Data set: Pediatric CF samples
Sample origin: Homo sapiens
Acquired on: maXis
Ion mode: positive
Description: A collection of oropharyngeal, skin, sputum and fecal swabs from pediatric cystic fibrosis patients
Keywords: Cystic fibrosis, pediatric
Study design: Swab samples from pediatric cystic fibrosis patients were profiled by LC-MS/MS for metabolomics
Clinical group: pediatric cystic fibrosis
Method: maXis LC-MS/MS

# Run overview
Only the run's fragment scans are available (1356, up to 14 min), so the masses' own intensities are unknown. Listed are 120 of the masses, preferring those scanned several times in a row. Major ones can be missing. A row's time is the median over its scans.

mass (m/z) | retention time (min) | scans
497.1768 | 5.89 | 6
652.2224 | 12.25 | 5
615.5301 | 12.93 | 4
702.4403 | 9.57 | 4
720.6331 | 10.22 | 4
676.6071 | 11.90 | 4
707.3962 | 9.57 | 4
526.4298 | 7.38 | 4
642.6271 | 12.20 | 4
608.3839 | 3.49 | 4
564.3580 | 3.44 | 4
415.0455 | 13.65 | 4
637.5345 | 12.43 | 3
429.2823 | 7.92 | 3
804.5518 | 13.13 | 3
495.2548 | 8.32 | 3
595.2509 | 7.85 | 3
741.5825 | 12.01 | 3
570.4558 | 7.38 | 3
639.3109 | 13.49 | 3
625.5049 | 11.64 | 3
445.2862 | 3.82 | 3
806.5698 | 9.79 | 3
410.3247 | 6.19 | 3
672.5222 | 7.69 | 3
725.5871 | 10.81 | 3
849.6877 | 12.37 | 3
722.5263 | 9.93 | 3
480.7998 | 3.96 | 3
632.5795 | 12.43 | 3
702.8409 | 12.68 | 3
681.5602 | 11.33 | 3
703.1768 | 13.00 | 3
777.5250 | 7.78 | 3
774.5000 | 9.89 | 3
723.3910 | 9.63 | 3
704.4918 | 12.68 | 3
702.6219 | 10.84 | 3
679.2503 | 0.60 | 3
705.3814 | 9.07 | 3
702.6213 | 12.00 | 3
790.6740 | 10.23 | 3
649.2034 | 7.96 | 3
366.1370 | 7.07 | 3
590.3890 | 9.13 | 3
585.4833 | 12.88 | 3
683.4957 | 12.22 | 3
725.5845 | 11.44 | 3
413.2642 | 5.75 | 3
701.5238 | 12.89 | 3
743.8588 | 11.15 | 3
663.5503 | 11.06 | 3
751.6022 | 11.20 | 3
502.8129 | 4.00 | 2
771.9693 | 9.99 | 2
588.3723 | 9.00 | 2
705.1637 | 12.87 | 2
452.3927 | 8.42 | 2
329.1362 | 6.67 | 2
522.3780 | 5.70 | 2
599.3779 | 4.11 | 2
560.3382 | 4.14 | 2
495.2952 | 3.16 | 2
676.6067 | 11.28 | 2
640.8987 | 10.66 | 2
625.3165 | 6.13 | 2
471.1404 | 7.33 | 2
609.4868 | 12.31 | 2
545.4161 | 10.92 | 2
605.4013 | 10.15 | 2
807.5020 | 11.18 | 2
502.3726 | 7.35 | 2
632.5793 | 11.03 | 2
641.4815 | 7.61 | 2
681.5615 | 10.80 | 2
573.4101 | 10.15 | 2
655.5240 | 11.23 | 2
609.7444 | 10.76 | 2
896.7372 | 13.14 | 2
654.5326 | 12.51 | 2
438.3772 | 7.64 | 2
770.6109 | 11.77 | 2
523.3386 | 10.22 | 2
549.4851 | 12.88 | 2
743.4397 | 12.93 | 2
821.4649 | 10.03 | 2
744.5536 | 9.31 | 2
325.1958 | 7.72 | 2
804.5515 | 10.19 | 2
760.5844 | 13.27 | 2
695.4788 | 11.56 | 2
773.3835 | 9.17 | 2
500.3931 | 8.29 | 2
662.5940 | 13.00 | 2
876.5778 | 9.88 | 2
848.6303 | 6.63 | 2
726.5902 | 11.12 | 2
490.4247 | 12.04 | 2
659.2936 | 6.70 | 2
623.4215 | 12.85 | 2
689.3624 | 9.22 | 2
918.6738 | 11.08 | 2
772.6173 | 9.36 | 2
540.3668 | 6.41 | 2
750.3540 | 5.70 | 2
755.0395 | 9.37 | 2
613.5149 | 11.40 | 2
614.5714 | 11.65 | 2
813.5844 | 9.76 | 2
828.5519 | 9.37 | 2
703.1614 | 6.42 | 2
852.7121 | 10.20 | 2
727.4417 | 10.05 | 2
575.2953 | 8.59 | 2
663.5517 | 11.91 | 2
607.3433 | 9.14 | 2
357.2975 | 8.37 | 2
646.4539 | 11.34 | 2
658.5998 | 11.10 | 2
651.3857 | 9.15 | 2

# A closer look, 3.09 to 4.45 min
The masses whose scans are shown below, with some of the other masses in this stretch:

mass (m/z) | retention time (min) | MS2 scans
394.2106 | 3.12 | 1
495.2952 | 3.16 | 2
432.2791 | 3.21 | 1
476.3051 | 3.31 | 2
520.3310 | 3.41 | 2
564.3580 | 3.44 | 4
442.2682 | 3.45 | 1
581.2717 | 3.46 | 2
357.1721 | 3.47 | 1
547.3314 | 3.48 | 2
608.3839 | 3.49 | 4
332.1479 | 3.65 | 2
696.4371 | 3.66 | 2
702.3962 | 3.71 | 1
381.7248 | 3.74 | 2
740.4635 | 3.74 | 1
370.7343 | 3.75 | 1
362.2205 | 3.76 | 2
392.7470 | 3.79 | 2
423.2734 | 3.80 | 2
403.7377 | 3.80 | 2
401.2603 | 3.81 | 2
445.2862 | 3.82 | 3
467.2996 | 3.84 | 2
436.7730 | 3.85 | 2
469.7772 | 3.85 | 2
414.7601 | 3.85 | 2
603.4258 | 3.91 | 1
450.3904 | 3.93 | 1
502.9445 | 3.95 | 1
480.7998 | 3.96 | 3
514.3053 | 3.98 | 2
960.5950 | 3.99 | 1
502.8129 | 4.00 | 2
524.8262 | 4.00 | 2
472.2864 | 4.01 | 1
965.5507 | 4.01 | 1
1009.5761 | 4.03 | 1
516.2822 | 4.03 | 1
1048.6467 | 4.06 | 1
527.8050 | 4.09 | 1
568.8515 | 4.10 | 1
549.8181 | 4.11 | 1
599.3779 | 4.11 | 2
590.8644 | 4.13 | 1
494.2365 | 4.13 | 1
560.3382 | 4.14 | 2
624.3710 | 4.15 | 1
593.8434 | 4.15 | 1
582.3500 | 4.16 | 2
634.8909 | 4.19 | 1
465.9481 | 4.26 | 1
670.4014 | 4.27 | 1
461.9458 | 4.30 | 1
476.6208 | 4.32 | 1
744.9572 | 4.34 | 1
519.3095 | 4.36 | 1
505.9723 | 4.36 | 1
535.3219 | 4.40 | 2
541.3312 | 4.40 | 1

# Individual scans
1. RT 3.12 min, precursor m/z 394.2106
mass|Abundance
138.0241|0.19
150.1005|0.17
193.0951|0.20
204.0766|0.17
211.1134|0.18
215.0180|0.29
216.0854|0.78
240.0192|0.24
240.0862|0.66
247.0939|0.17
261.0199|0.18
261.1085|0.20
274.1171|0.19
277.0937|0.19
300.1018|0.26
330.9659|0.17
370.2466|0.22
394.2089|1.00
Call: Ion formula probably C23H28N3O3+. This scan alone may not settle the call.

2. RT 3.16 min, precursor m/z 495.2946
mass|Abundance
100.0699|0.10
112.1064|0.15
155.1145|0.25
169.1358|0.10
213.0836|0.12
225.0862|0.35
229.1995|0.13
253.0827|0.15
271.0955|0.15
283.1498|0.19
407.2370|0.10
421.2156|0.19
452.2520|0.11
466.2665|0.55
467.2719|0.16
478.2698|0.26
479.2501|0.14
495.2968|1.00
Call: Ion formula probably C28H39N4O4+.

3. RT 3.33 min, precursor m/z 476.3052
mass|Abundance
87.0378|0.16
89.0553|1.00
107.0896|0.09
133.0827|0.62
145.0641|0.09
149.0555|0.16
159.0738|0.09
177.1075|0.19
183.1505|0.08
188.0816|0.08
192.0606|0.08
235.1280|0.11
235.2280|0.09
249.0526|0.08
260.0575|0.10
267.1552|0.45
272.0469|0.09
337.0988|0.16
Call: Ion formula probably C20H46NO11+. This scan alone may not settle the call. Some main peaks are unassigned, so the spectrum may be mixed.

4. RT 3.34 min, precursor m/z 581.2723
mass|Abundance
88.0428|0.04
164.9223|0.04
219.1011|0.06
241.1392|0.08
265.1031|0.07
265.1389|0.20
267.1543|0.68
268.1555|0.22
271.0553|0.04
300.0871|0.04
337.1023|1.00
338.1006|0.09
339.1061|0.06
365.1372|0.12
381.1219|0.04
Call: Ion formula probably C31H42NaO9+. This scan alone may not settle the call. Confidence 0.70.
Peaks: 219.1011: C13H15O3+; 241.1392: C11H22NaO4+; 265.1031: C12H18NaO5+; 265.1389: C13H22NaO4+; 337.1023: C18H18NaO5+; 339.1061: C16H19O8+; 365.1372: C22H21O5+

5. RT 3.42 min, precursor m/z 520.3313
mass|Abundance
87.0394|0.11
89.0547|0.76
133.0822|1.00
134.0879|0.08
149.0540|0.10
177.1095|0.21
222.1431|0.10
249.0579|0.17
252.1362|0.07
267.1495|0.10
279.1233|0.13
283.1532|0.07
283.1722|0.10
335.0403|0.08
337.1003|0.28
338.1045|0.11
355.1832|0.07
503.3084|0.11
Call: Composition C22H50NO12+; not identified further. This scan alone may not settle the call. Some main peaks are unassigned, so the spectrum may be mixed.

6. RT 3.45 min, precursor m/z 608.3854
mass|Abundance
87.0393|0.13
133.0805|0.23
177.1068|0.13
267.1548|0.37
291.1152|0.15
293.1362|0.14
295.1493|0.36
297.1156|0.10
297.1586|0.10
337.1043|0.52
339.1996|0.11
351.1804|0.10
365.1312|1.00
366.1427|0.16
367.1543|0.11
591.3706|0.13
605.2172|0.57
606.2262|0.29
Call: Ion formula probably C26H58NO14+. This scan alone may not settle the call. Some main peaks are unassigned, so the spectrum may be mixed.

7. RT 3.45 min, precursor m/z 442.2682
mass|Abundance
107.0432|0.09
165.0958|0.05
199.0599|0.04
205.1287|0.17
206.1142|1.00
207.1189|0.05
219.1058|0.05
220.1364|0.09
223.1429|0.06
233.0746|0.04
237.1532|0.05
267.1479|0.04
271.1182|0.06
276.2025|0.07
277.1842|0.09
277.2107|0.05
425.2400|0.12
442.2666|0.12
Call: Composition C25H36N3O4+; not identified further. This scan alone may not settle the call.

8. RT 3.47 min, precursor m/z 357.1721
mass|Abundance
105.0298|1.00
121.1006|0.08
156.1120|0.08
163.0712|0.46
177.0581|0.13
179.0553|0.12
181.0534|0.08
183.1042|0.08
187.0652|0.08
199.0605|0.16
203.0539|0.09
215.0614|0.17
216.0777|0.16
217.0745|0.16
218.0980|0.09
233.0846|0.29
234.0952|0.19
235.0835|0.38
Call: Low-mass fragments fit 156.1120 C7H14N3O+, 121.1006 C9H13+.

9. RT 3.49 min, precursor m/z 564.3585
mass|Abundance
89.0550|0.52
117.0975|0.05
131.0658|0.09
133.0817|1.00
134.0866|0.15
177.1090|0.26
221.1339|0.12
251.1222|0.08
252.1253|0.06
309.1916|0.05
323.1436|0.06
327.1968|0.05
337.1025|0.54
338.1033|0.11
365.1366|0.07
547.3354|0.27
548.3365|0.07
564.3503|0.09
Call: Composition C24H54NO13+; not identified further. This scan alone may not settle the call. Some main peaks are unassigned, so the spectrum may be mixed.

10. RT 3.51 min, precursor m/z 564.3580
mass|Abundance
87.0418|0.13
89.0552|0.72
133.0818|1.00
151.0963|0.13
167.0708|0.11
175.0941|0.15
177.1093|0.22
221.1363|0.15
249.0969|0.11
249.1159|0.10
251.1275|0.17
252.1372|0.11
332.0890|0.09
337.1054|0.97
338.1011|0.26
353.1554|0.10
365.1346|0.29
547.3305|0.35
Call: Ion formula probably C24H54NO13+. Some main peaks are unassigned, so the spectrum may be mixed.

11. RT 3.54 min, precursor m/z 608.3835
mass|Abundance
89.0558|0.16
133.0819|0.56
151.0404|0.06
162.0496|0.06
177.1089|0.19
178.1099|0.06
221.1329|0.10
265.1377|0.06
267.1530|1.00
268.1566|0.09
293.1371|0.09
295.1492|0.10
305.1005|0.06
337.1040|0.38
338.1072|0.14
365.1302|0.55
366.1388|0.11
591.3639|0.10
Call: Ion formula probably C26H58NO14+. This scan alone may not settle the call. Some main peaks are unassigned, so the spectrum may be mixed.

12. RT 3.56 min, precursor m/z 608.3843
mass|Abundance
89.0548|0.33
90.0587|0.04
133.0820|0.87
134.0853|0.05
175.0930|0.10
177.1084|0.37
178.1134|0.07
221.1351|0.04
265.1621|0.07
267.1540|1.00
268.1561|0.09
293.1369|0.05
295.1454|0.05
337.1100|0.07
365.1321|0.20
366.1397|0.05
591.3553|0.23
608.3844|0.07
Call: Ion formula probably C26H58NO14+. This scan alone may not settle the call. Some main peaks are unassigned, so the spectrum may be mixed.

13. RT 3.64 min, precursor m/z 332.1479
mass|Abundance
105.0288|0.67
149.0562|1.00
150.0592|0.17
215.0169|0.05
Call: Composition C18H22NO5+; not identified further. This scan alone may not settle the call. Some main peaks are unassigned, so the spectrum may be mixed.

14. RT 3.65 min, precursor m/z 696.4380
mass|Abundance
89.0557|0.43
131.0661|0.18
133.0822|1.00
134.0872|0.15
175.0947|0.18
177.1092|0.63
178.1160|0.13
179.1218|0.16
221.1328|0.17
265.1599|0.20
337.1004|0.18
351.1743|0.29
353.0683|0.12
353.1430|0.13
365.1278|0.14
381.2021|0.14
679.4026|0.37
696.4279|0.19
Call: Ion formula probably C30H66NO16+. This scan alone may not settle the call. Some main peaks are unassigned, so the spectrum may be mixed.

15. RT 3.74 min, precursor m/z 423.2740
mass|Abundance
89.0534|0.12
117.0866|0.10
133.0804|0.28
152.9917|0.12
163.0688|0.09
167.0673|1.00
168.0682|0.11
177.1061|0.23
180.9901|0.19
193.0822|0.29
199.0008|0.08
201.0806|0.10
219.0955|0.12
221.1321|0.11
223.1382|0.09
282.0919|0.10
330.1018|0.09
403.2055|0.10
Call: Ion formula probably C24H39O6+. This scan alone may not settle the call. Some main peaks are unassigned, so the spectrum may be mixed.

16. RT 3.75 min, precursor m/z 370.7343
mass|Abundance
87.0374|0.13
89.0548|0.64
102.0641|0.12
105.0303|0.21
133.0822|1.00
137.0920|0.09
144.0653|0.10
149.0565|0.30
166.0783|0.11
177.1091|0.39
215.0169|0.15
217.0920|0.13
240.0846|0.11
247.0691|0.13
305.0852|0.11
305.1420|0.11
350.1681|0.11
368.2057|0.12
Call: Low-mass fragments fit 144.0653 C6H10NO3+.

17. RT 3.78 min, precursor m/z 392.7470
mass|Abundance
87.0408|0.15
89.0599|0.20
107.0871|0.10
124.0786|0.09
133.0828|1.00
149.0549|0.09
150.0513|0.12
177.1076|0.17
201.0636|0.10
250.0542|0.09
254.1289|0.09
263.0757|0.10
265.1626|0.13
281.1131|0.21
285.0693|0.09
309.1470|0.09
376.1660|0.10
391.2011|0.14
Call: Low-mass fragments fit 89.0599 C4H9O2+. Commonly read as 89.0599 (polyethylene glycol unit), though other structures fit.

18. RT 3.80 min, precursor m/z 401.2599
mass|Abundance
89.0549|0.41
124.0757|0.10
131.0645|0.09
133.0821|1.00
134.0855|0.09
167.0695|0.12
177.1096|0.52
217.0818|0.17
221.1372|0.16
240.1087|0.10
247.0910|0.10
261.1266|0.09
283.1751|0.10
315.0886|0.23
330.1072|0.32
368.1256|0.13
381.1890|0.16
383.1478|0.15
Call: Low-mass fragments fit 124.0757 C7H10NO+.

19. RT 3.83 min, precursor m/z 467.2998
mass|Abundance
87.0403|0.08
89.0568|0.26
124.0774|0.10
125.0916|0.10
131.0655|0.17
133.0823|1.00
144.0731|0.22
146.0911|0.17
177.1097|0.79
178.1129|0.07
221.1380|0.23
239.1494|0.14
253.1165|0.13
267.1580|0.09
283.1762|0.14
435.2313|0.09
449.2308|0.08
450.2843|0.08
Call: Ion formula probably C26H43O7+. This scan alone may not settle the call. Some main peaks are unassigned, so the spectrum may be mixed.

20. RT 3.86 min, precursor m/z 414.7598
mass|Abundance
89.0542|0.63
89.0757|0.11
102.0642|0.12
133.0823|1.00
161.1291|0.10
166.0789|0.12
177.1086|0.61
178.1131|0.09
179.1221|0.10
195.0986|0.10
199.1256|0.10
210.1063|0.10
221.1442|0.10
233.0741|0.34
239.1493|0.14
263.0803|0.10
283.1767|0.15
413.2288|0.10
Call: Unknown.

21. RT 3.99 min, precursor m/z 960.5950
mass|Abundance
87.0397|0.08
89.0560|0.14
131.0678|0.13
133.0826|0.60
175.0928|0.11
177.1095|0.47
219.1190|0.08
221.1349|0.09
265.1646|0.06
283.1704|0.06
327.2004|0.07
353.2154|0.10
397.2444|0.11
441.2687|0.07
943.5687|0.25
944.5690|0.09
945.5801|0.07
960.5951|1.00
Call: Ion formula probably C42H90NO22+. This scan alone may not settle the call.

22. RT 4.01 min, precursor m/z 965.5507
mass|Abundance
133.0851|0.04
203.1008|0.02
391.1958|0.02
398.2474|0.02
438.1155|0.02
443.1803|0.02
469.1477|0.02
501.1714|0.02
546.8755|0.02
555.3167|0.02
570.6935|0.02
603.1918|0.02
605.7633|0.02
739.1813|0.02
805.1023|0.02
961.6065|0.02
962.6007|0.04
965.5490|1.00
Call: Ion formula probably C42H86NaO22+. This ion alone may not settle the call.

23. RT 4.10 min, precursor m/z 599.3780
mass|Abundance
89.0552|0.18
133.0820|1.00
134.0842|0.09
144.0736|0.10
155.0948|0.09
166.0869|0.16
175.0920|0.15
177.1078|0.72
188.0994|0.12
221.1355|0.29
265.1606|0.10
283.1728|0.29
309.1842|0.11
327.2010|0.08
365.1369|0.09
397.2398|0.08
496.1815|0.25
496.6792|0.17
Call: Ion formula probably C32H55O10+. This scan alone may not settle the call. Some main peaks are unassigned, so the spectrum may be mixed.

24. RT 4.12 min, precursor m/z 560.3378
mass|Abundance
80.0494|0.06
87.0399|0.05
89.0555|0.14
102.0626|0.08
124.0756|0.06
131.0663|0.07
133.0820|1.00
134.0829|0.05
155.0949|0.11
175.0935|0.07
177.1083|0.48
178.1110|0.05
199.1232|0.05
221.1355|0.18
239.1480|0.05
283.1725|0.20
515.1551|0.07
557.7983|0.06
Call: Low-mass fragments fit 124.0756 C7H10NO+, 80.0494 C5H6N+.

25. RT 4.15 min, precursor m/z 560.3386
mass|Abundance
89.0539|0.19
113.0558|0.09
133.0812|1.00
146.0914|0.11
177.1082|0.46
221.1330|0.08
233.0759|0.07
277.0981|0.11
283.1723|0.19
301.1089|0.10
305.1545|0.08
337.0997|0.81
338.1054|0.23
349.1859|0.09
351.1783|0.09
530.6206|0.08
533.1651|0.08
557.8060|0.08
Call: Low-mass fragments fit 146.0914 C5H12N3O2+.

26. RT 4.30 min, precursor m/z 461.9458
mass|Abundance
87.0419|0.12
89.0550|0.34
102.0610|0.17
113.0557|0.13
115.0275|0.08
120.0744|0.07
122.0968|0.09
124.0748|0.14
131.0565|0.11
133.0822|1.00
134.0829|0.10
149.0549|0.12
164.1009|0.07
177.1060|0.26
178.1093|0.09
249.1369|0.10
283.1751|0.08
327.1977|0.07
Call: Low-mass fragments fit 122.0968 C8H12N+.

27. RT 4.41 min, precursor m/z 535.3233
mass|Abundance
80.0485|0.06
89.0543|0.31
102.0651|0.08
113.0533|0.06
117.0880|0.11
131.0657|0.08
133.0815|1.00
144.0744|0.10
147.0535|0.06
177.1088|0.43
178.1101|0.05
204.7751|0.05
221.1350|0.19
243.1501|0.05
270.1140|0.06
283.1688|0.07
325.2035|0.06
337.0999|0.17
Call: Low-mass fragments fit 102.0651 C3H8N3O+, 80.0485 C5H6N+.

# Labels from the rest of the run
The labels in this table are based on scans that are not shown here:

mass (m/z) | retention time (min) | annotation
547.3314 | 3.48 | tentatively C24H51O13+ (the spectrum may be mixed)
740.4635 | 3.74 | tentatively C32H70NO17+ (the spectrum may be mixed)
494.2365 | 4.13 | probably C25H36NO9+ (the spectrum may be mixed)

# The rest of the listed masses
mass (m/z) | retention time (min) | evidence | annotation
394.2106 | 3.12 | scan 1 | tentatively C23H28N3O3+
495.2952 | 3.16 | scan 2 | tentatively C28H39N4O4+
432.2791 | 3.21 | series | likely a PEG-type polymer or detergent, one of a series with steps of C2H4O
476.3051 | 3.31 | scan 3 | tentatively C20H46NO11+ (the spectrum may be mixed), in a PEG-type series, so probably a contaminant
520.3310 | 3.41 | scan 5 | probably C22H50NO12+ (the spectrum may be mixed), in a PEG-type series, so probably a contaminant
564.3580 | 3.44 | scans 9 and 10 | probably C24H54NO13+ (the spectrum may be mixed), in a PEG-type series, so probably a contaminant
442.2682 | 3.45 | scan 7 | probably C25H36N3O4+
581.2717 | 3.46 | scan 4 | tentatively C31H42NaO9+
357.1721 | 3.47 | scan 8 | not assigned
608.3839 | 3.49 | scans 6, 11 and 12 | tentatively C26H58NO14+ (the spectrum may be mixed), in a PEG-type series, so probably a contaminant
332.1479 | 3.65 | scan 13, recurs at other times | probably C18H22NO5+ (the spectrum may be mixed) (perhaps background, or a peak's tail)
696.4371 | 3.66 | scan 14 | tentatively C30H66NO16+ (the spectrum may be mixed)
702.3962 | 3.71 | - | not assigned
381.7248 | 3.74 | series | likely a PEG-type polymer or detergent, one of a series with steps of C2H4O
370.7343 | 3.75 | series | likely a PEG-type polymer or detergent, one of a series with steps of C2H4O
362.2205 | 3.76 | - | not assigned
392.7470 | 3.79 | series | likely a PEG-type polymer or detergent, one of a series with steps of C2H4O
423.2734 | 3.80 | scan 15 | tentatively C24H39O6+ (the spectrum may be mixed), in a PEG-type series, so probably a contaminant
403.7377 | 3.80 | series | likely a PEG-type polymer or detergent, one of a series with steps of C2H4O
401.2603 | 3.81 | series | likely a PEG-type polymer or detergent, one of a series with steps of C2H4O
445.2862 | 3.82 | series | likely a PEG-type polymer or detergent, one of a series with steps of C2H4O
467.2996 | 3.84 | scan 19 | tentatively C26H43O7+ (the spectrum may be mixed), in a PEG-type series, so probably a contaminant
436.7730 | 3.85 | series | likely a PEG-type polymer or detergent, one of a series with steps of C2H4O
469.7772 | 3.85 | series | likely a PEG-type polymer or detergent, one of a series with steps of C2H4O
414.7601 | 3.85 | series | likely a PEG-type polymer or detergent, one of a series with steps of C2H4O
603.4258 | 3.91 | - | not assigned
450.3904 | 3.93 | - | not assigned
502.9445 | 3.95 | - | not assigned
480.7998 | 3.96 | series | likely a PEG-type polymer or detergent, one of a series with steps of C2H4O
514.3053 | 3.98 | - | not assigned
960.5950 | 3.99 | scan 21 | tentatively C42H90NO22+
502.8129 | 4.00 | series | likely a PEG-type polymer or detergent, one of a series with steps of C2H4O
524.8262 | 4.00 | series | likely a PEG-type polymer or detergent, one of a series with steps of C2H4O
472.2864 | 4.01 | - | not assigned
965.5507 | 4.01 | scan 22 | tentatively C42H86NaO22+
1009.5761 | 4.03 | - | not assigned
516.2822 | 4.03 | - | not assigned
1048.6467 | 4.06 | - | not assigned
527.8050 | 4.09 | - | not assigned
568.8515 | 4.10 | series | likely a PEG-type polymer or detergent, one of a series with steps of C2H4O
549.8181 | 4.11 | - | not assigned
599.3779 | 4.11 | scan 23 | tentatively C32H55O10+ (the spectrum may be mixed)
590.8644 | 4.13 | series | likely a PEG-type polymer or detergent, one of a series with steps of C2H4O
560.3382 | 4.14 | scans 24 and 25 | not assigned
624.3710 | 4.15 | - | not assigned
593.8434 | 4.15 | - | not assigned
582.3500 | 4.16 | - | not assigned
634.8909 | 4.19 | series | likely a PEG-type polymer or detergent, one of a series with steps of C2H4O
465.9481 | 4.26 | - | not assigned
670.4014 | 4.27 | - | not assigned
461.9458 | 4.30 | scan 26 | not assigned
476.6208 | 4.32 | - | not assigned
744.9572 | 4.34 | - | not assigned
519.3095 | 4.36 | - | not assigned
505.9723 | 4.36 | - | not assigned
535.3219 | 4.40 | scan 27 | not assigned
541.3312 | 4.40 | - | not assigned